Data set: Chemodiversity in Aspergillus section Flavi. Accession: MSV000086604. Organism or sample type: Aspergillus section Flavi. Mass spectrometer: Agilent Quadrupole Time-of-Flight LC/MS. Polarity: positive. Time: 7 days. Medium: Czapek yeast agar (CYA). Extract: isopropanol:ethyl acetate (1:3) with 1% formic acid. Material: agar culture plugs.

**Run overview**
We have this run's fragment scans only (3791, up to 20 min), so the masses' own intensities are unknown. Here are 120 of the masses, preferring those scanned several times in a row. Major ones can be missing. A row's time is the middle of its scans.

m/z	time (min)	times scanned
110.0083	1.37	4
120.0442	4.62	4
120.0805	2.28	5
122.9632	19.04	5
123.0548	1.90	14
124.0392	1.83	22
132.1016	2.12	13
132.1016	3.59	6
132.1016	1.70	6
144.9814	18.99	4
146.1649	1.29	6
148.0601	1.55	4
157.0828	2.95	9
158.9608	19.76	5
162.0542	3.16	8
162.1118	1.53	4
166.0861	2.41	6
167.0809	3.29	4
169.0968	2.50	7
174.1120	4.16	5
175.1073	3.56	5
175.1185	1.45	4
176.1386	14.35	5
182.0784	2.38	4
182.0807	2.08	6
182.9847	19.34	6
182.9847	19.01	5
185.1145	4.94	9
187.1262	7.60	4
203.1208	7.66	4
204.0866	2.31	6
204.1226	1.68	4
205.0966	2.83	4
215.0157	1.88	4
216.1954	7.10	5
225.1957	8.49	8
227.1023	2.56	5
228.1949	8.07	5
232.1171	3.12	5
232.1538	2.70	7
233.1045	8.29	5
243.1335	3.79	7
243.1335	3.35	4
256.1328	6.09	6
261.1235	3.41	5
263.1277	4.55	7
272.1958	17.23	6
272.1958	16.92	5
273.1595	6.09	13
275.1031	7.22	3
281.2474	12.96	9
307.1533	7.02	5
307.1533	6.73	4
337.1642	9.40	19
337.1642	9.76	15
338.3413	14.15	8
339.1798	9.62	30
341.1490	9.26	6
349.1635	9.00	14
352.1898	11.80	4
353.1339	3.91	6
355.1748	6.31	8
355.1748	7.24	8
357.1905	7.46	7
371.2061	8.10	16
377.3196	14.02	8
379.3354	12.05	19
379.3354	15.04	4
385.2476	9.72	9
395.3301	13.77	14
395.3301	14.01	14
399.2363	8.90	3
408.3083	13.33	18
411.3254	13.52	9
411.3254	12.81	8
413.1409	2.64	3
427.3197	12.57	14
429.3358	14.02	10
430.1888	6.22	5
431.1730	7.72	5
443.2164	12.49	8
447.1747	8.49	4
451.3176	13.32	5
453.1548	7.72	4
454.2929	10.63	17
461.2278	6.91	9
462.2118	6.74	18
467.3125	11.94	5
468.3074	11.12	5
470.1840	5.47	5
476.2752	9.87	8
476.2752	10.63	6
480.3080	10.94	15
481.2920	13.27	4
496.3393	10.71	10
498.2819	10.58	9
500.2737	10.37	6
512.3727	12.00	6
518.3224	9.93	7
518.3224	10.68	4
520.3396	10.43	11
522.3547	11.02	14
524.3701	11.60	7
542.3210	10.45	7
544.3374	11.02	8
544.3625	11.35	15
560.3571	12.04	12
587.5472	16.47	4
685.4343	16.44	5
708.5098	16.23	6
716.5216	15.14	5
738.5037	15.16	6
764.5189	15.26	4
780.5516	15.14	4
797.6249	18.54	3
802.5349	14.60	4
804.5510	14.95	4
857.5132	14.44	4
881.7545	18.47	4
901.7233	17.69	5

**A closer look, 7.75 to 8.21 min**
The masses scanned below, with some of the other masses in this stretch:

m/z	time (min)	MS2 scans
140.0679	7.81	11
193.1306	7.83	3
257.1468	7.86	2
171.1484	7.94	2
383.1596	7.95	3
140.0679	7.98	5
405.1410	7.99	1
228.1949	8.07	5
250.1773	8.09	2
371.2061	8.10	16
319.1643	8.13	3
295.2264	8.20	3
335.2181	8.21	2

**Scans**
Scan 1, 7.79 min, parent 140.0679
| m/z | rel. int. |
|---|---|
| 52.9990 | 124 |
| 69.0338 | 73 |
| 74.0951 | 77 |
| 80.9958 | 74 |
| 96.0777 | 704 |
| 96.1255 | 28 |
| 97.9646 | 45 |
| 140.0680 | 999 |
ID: C5H11NNaO2+; most likely C5H11NO2 as [M+Na]+. No structure assigned.
Peak assignments:
- 140.0680: C5H11NNaO2+ precursor
- 96.0777: C4H11NNa+ loss of CO2
- 69.0338: C4H5O+
- 52.9990: CH2NaO+ loss of C4H9NO

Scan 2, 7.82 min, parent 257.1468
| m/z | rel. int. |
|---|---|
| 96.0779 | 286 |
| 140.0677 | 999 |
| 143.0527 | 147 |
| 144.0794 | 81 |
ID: Ion formula C10H22N2NaO4+; adduct and structure open. Class: Carboxylic acids and derivatives.
Peak assignments:
- 140.0677: C5H11NNaO2+
- 96.0779: C4H11NNa+

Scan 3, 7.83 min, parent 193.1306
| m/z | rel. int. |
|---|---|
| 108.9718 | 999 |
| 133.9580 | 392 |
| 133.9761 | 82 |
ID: Ion formula C9H18N2NaO+; adduct and structure open. This ion alone may not settle the call. Some main peaks are unassigned, so the spectrum may be mixed.

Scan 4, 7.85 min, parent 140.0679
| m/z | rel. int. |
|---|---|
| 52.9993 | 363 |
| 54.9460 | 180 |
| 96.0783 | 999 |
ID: C5H11NNaO2+; most likely C5H11NO2 as [M+Na]+. No structure assigned.
Structure candidates for C5H11NO2 [M+Na]+, most likely first:
- Amyl nitrite, CC(C)CCON=O (14%)
- VALINE, CC(C)C(N)C(=O)O (6%)
- Isovaline, CCC(C)(N)C(=O)O (5%)
- not listed (75%)
Peak assignments:
- 96.0783: C4H11NNa+ loss of CO2
- 52.9993: CH2NaO+ loss of C4H9NO

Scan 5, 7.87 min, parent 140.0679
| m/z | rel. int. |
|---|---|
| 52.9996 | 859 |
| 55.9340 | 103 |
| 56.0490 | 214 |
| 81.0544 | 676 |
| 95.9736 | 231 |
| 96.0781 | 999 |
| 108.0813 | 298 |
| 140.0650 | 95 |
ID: Tentative composition C5H11NNaO2+.
Peak assignments:
- 96.0781: C4H11NNa+ loss of CO2
- 56.0490: C3H6N+ loss of C2H5NaO2
- 52.9996: CH2NaO+ loss of C4H9NO

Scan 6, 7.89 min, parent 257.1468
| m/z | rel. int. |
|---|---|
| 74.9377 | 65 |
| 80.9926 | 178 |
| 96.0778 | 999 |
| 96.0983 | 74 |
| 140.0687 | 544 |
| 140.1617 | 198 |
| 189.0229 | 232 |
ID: Tentative composition C10H22N2NaO4+. This scan alone may not settle the call.
Peak assignments:
- 140.0687: C5H11NNaO2+
- 96.0778: C4H11NNa+

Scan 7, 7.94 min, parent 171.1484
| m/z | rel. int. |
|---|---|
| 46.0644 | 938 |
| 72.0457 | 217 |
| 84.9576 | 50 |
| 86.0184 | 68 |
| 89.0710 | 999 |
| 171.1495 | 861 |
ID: Likely 3-Cyclohexyl-1,1-dimethylurea, CN(C)C(=O)NC1CCCCC1 (C9H18N2O, [M+H]+).
Structure candidates for C9H18N2O [M+H]+, most likely first:
- 3-Cyclohexyl-1,1-dimethylurea, CN(C)C(=O)NC1CCCCC1 (71%)
- not listed (29%)
Peak assignments:
- 171.1495: C9H19N2O+ precursor
- 89.0710: C3H9N2O+ loss of C6H10
- 46.0644: C2H8N+

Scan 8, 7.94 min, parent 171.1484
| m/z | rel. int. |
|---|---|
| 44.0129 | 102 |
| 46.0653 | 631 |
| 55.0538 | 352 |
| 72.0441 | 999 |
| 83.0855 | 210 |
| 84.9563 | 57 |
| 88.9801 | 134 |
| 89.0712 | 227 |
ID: Likely 3-Cyclohexyl-1,1-dimethylurea, CN(C)C(=O)NC1CCCCC1 (C9H18N2O, [M+H]+).
Structure candidates for C9H18N2O [M+H]+, most likely first:
- 3-Cyclohexyl-1,1-dimethylurea, CN(C)C(=O)NC1CCCCC1 (73%)
- not listed (27%)
Peak assignments:
- 89.0712: C3H9N2O+ loss of C6H10
- 83.0855: C6H11+ loss of C3H8N2O
- 72.0441: C3H6NO+ loss of C6H13N
- 55.0538: C4H7+
- 46.0653: C2H8N+
- 44.0129: CH2NO+

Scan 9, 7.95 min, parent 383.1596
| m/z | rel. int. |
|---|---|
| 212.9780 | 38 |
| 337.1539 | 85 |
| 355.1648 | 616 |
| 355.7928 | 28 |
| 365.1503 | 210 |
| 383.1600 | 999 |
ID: C21H23N2O5+; most likely C21H22N2O5 as [M+H]+. No structure assigned. This scan alone may not settle the call.
Structure candidates for C21H22N2O5 [M+H]+, most likely first:
- 3-hydroxysperadine A, CC(O)=C1C(=O)C2C3C(Cc4cccc5c4C3(O)C(=O)N5C)C(C)(C)N2C1=O (29%)
- not listed (71%)
Peak assignments:
- 383.1600: C21H23N2O5+ precursor
- 355.1648: C20H23N2O4+ loss of CO
- 337.1539: C20H21N2O3+ loss of CH2O2

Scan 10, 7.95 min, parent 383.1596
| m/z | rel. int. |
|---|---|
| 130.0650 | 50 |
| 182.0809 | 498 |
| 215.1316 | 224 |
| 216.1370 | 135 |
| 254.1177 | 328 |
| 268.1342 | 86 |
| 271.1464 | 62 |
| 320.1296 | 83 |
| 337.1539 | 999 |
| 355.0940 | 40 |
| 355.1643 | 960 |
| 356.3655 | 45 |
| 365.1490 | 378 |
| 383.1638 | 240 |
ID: C21H23N2O5+; most likely C21H22N2O5 as [M+H]+. No structure assigned.
Peak assignments:
- 365.1490: C21H21N2O4+ loss of H2O
- 355.1643: C20H23N2O4+ loss of CO
- 337.1539: C20H21N2O3+ loss of CH2O2
- 254.1177: C16H16NO2+
- 216.1370: C14H18NO+
- 182.0809: C9H12NO3+
- 130.0650: C9H8N+

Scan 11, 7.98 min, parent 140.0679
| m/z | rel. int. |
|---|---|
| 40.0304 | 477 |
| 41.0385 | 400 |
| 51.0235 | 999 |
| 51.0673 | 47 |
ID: C5H11NNaO2+; most likely C5H11NO2 as [M+Na]+. No structure assigned. This scan alone may not settle the call.
Peak assignments:
- 51.0235: C4H3+
- 41.0385: C3H5+ loss of C2H6NNaO2

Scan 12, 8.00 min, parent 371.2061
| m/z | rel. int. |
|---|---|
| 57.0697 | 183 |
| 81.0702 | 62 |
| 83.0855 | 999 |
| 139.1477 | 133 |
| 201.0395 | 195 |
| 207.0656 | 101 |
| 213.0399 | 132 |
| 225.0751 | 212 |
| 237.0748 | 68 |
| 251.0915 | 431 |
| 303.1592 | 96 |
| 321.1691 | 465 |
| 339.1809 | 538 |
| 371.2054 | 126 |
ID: Mass differences fit CH4O to 339.1809. By mass alone: 139.1477 C10H19+, 83.0855 C6H11+, 81.0702 C6H9+, 57.0697 C4H9+. No formula scored well. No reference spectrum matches.

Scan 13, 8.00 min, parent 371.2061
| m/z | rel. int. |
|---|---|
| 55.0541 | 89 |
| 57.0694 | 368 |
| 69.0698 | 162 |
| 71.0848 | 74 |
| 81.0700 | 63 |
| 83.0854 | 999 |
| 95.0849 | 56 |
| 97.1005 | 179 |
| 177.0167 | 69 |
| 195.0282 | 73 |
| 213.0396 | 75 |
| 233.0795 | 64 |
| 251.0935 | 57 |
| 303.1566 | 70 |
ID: Tentative composition C19H31O7+.
Peak assignments:
- 213.0396: C9H9O6+
- 195.0282: C9H7O5+
- 97.1005: C7H13+
- 95.0849: C7H11+
- 83.0854: C6H11+
- 81.0700: C6H9+
- 71.0848: C5H11+
- 69.0698: C5H9+
- 57.0694: C4H9+
- 55.0541: C4H7+

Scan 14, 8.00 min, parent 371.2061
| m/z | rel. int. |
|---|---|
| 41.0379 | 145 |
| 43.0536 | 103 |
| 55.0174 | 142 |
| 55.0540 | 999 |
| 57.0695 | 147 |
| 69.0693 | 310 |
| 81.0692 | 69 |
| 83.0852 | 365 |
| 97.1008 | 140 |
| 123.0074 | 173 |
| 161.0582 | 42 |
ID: Tentative composition C19H31O7+.
Peak assignments:
- 97.1008: C7H13+
- 83.0852: C6H11+
- 81.0692: C6H9+
- 69.0693: C5H9+
- 57.0695: C4H9+
- 55.0540: C4H7+
- 55.0174: C3H3O+
- 43.0536: C3H7+
- 41.0379: C3H5+

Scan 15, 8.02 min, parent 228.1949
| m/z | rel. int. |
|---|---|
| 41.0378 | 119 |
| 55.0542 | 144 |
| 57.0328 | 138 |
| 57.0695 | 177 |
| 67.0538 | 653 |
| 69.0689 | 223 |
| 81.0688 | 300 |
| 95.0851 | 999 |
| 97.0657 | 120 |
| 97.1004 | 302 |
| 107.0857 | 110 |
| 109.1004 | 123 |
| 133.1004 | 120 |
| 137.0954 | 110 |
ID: Ion formula C13H26NO2+; adduct and structure open.
Peak assignments:
- 133.1004: C10H13+
- 109.1004: C8H13+
- 107.0857: C8H11+
- 97.1004: C7H13+
- 95.0851: C7H11+
- 81.0688: C6H9+
- 69.0689: C5H9+
- 67.0538: C5H7+
- 57.0695: C4H9+
- 57.0328: C3H5O+
- 55.0542: C4H7+
- 41.0378: C3H5+

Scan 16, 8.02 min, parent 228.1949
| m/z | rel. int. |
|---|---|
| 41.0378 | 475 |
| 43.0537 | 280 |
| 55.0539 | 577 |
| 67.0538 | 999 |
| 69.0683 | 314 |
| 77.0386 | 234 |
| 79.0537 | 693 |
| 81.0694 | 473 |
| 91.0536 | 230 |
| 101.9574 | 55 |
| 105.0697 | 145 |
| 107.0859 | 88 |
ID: Ion formula C13H26NO2+; adduct and structure open.
Peak assignments:
- 107.0859: C8H11+
- 105.0697: C8H9+
- 91.0536: C7H7+
- 81.0694: C6H9+
- 79.0537: C6H7+
- 77.0386: C6H5+
- 67.0538: C5H7+
- 55.0539: C4H7+
- 43.0537: C3H7+
- 41.0378: C3H5+

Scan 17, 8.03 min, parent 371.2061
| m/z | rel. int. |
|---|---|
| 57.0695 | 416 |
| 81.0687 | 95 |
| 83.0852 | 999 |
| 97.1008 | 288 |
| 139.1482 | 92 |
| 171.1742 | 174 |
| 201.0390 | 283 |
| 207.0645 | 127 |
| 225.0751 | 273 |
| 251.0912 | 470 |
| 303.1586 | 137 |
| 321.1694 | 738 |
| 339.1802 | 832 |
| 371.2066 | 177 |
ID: Mass differences fit CH4O to 339.1802. Tentative formulas, best first: C19H31O7+, score 0.69. If C19H31O7+: fragment formulas: 339.1802 C18H27O6+, 321.1694 C18H25O5+, 303.1586 C18H23O4+, 225.0751 C11H13O5+, 201.0390 C8H9O6+, 171.1742 C11H23O+, 139.1482 C10H19+, 97.1008 C7H13+, 83.0852 C6H11+, 81.0687 C6H9+, 57.0695 C4H9+. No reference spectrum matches.

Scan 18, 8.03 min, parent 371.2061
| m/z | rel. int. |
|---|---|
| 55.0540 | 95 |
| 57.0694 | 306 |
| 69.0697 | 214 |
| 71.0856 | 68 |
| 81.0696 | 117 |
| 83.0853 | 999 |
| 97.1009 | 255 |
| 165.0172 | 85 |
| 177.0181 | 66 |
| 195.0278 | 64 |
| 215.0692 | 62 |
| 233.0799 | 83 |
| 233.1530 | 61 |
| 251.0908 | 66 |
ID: Tentative composition C19H31O7+.
Peak assignments:
- 233.1530: C15H21O2+
- 195.0278: C9H7O5+
- 177.0181: C9H5O4+
- 165.0172: C8H5O4+
- 97.1009: C7H13+
- 83.0853: C6H11+
- 81.0696: C6H9+
- 71.0856: C5H11+
- 69.0697: C5H9+
- 57.0694: C4H9+
- 55.0540: C4H7+

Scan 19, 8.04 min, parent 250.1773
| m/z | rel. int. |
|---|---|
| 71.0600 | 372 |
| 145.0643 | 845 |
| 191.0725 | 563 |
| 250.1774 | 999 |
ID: Ion formula C13H25NNaO2+; adduct and structure open. This ion alone may not settle the call. Some main peaks are unassigned, so the spectrum may be mixed.

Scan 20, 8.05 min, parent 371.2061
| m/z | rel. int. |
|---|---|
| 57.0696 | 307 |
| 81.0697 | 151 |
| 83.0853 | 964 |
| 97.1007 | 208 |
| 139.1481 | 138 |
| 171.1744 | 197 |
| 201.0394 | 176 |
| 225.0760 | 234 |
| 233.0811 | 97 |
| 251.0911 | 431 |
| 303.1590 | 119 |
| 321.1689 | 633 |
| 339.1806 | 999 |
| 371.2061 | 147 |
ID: Mass differences fit CH4O to 339.1806. Tentative formulas, best first: C19H31O7+, score 0.72. If C19H31O7+: assigned product ions: 339.1806 C18H27O6+, 321.1689 C18H25O5+, 303.1590 C18H23O4+, 225.0760 C11H13O5+, 201.0394 C8H9O6+, 171.1744 C11H23O+, 139.1481 C10H19+, 97.1007 C7H13+, 83.0853 C6H11+, 81.0697 C6H9+, 57.0696 C4H9+. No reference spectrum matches.

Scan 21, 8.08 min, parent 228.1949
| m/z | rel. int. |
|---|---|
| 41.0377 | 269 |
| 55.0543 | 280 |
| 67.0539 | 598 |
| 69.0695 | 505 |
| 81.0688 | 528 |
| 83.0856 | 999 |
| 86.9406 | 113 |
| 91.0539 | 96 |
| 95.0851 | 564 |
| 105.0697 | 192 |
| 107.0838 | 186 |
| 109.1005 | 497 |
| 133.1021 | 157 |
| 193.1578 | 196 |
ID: Ion formula C13H26NO2+; adduct and structure open.
Peak assignments:
- 193.1578: C13H21O+ loss of H2O + NH3
- 109.1005: C8H13+
- 105.0697: C8H9+
- 95.0851: C7H11+
- 91.0539: C7H7+
- 83.0856: C6H11+
- 81.0688: C6H9+
- 69.0695: C5H9+
- 67.0539: C5H7+
- 55.0543: C4H7+
- 41.0377: C3H5+

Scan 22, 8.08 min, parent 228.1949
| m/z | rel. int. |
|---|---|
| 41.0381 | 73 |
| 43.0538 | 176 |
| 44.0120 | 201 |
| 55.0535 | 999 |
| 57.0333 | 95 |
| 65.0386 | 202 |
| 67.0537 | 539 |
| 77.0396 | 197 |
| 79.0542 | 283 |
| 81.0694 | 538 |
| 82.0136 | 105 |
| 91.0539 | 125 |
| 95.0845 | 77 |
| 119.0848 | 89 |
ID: C13H26NO2+; most likely C13H25NO2 as [M+H]+. No structure assigned.
Structure candidates for C13H25NO2 [M+H]+, most likely first:
- 13-oxotridecanamide, NC(=O)CCCCCCCCCCCC=O (12%)
- 12-oxotridecanamide, CC(=O)CCCCCCCCCCC(N)=O (6%)
- not listed (82%)
Peak assignments:
- 119.0848: C9H11+
- 95.0845: C7H11+
- 91.0539: C7H7+
- 81.0694: C6H9+
- 79.0542: C6H7+
- 67.0537: C5H7+
- 65.0386: C5H5+
- 57.0333: C3H5O+
- 55.0535: C4H7+
- 44.0120: CH2NO+
- 43.0538: C3H7+
- 41.0381: C3H5+

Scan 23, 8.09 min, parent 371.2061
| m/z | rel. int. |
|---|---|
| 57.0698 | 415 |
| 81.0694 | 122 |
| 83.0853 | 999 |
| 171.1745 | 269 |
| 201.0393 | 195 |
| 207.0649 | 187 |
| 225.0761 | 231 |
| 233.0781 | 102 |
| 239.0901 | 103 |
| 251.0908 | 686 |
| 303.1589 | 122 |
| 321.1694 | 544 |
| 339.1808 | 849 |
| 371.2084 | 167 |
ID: Mass differences fit CH4O to 339.1808. By mass alone: 171.1745 C11H23O+, 83.0853 C6H11+, 81.0694 C6H9+, 57.0698 C4H9+. No formula scored well. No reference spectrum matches.

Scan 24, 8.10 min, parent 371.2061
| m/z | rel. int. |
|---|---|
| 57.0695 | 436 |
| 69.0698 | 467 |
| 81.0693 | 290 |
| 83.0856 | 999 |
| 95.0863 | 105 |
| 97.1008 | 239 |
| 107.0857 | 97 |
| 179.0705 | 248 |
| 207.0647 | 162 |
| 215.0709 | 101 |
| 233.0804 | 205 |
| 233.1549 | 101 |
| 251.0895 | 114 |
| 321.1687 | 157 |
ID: Tentative composition C19H31O7+.
Peak assignments:
- 321.1687: C18H25O5+
- 179.0705: C10H11O3+
- 107.0857: C8H11+
- 97.1008: C7H13+
- 83.0856: C6H11+
- 81.0693: C6H9+
- 69.0698: C5H9+
- 57.0695: C4H9+

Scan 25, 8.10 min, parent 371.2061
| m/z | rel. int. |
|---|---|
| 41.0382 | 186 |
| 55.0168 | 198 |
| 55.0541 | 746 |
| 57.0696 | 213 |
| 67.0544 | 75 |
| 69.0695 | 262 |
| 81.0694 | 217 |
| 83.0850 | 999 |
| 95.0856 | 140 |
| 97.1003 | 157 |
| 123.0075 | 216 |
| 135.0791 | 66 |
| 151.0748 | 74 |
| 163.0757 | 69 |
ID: Tentative composition C19H31O7+.
Peak assignments:
- 163.0757: C10H11O2+
- 151.0748: C9H11O2+
- 135.0791: C9H11O+
- 97.1003: C7H13+
- 95.0856: C7H11+
- 83.0850: C6H11+
- 81.0694: C6H9+
- 69.0695: C5H9+
- 67.0544: C5H7+
- 57.0696: C4H9+
- 55.0541: C4H7+
- 55.0168: C3H3O+
- 41.0382: C3H5+

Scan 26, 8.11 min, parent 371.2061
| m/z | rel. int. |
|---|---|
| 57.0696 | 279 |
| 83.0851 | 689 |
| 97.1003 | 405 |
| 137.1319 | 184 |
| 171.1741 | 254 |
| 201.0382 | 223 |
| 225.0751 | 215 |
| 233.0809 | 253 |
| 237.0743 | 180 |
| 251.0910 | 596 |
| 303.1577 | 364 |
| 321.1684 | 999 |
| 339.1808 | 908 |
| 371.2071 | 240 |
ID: Mass differences fit CH4O to 339.1808. By mass alone: 171.1741 C11H23O+, 137.1319 C10H17+, 97.1003 C7H13+, 83.0851 C6H11+, 57.0696 C4H9+. No formula scored well. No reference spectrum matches.

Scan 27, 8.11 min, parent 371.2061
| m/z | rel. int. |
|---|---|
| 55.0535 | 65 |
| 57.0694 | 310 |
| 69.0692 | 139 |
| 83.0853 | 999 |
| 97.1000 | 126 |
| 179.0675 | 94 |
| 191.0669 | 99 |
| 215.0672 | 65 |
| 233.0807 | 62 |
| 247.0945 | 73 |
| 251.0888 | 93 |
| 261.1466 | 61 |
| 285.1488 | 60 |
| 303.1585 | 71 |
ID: By mass alone: 83.0853 C6H11+, 69.0692 C5H9+, 57.0694 C4H9+, 55.0535 C4H7+. No formula scored well. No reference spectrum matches.

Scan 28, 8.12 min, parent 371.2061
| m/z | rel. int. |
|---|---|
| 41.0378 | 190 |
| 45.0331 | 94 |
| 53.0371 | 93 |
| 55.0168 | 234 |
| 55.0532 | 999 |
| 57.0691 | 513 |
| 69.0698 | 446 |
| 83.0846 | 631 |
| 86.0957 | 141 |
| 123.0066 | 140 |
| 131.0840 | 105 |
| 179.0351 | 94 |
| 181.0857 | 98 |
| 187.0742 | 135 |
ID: By mass alone: 86.0957 C5H12N+, 69.0698 C5H9+, 57.0691 C4H9+, 45.0331 C2H5O+, 41.0378 C3H5+. No formula scored well. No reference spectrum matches.

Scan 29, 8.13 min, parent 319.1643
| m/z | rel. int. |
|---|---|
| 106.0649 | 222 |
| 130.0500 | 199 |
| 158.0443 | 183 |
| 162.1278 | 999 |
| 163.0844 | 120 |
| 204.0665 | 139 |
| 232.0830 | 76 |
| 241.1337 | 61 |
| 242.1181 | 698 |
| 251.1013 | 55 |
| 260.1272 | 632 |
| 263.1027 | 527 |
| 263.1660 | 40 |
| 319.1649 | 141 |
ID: Tentative composition C17H23N2O4+.
Peak assignments:
- 319.1649: C17H23N2O4+ precursor
- 263.1027: C13H15N2O4+ loss of C4H8
- 260.1272: C15H18NO3+ loss of C2H5NO
- 251.1013: C12H15N2O4+ loss of C5H8
- 241.1337: C15H17N2O+ loss of C2H6O3
- 162.1278: C11H16N+
- 158.0443: C6H8NO4+
- 130.0500: C5H8NO3+
- 106.0649: C7H8N+

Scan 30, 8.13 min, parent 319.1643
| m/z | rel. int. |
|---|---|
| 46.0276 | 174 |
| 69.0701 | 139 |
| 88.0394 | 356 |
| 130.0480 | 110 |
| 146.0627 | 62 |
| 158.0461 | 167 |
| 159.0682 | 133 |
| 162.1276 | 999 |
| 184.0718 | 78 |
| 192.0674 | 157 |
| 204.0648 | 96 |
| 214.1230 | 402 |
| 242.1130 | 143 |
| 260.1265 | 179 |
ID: C17H23N2O4+; most likely C17H22N2O4 as [M+H]+. No structure assigned.
Peak assignments:
- 260.1265: C15H18NO3+ loss of C2H5NO
- 214.1230: C14H16NO+
- 204.0648: C11H10NO3+
- 162.1276: C11H16N+
- 159.0682: C10H9NO+•
- 158.0461: C9H6N2O+•
- 88.0394: C3H6NO2+
- 69.0701: C5H9+

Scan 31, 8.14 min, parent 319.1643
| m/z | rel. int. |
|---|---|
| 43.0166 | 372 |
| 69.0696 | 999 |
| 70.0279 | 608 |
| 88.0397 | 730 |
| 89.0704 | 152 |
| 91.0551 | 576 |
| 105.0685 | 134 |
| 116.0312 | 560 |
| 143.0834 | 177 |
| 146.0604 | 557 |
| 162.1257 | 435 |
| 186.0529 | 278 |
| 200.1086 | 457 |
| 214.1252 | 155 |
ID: Tentative composition C17H23N2O4+.
Peak assignments:
- 146.0604: C9H8NO+
- 89.0704: C3H9N2O+
- 88.0397: C3H6NO2+
- 70.0279: C3H4NO+
- 69.0696: C5H9+

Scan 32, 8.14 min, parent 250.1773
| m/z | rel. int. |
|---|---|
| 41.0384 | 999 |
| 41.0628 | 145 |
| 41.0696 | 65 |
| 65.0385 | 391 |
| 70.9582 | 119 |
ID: Comes out with scan 22, and the two masses fit one molecule, C13H25NO2, as [M+H]+ there and [M+Na]+ here. That would make the ion C13H25NNaO2+.
Peak assignments:
- 65.0385: C5H5+
- 41.0384: C3H5+

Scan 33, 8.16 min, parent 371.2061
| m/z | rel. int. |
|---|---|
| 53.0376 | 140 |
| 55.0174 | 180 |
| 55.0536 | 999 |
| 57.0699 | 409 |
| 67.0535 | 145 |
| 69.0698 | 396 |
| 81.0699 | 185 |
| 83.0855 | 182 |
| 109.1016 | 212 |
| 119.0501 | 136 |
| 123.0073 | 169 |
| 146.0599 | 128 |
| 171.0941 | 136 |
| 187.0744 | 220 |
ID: Tentative composition C19H31O7+.
Peak assignments:
- 187.0744: C12H11O2+
- 109.1016: C8H13+
- 83.0855: C6H11+
- 81.0699: C6H9+
- 69.0698: C5H9+
- 67.0535: C5H7+
- 57.0699: C4H9+
- 55.0536: C4H7+
- 55.0174: C3H3O+
- 53.0376: C4H5+

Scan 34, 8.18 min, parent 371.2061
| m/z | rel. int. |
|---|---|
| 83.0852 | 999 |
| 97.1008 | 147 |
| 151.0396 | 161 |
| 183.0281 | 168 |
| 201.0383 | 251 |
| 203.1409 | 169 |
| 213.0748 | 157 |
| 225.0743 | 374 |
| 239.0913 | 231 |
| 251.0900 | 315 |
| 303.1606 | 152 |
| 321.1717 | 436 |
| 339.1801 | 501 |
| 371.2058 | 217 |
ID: Mass differences fit CH4O to 339.1801. By mass alone: 97.1008 C7H13+, 83.0852 C6H11+. No formula scored well. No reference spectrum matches.

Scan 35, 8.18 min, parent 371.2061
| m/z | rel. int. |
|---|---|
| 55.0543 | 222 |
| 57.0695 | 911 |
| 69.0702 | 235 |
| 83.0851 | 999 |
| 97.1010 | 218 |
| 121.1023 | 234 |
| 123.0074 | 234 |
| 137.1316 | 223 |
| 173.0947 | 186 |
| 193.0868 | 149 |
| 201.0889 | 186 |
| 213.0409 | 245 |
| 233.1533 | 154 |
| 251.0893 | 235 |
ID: By mass alone: 137.1316 C10H17+, 97.1010 C7H13+, 83.0851 C6H11+, 69.0702 C5H9+, 57.0695 C4H9+, 55.0543 C4H7+. No formula scored well. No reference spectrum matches.

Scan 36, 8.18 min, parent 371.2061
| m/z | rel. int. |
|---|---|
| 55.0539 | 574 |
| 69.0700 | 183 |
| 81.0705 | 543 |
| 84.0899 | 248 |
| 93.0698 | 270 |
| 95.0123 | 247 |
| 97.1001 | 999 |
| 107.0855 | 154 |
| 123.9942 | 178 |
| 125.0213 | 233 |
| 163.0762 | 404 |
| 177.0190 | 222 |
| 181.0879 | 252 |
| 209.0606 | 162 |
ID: Tentative composition C19H31O7+.
Peak assignments:
- 107.0855: C8H11+
- 97.1001: C7H13+
- 95.0123: C5H3O2+
- 93.0698: C7H9+
- 81.0705: C6H9+
- 69.0700: C5H9+
- 55.0539: C4H7+

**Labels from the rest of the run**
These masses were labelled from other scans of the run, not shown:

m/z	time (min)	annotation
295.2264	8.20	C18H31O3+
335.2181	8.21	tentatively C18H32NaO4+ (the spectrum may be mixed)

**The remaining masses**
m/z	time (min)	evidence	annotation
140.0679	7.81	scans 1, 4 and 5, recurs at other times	probably C5H11NO2 [M+Na]+ (perhaps background, or a peak's tail)
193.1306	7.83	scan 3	probably C9H18N2NaO+ (the spectrum may be mixed)
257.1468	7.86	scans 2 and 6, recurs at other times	C10H22N2NaO4+ (perhaps background, or a peak's tail)
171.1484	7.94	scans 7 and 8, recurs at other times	likely 3-Cyclohexyl-1,1-dimethylurea, C9H18N2O [M+H]+ (perhaps background, or a peak's tail)
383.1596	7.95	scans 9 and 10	probably C21H22N2O5 [M+H]+
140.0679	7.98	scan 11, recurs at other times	probably C5H11NO2 [M+Na]+ (perhaps background, or a peak's tail)
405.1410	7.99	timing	probably [M+Na]+ of the molecule that gives 383.1596 (C21H22N2O5)
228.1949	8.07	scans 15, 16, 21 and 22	probably C13H25NO2 [M+H]+
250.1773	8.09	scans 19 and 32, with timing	probably [M+Na]+ of the molecule that gives 228.1949 (C13H25NO2)
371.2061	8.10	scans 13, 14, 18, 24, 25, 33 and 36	tentatively C19H31O7+
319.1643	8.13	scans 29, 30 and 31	probably C17H22N2O4 [M+H]+

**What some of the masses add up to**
- At 7.95 min, 2 masses probably come from one molecule, C21H22N2O5: 383.1596 [M+H]+ and 405.1410 [M+Na]+.
- At 8.07 min, 2 masses probably come from one molecule, C13H25NO2: 228.1949 [M+H]+ and 250.1773 [M+Na]+.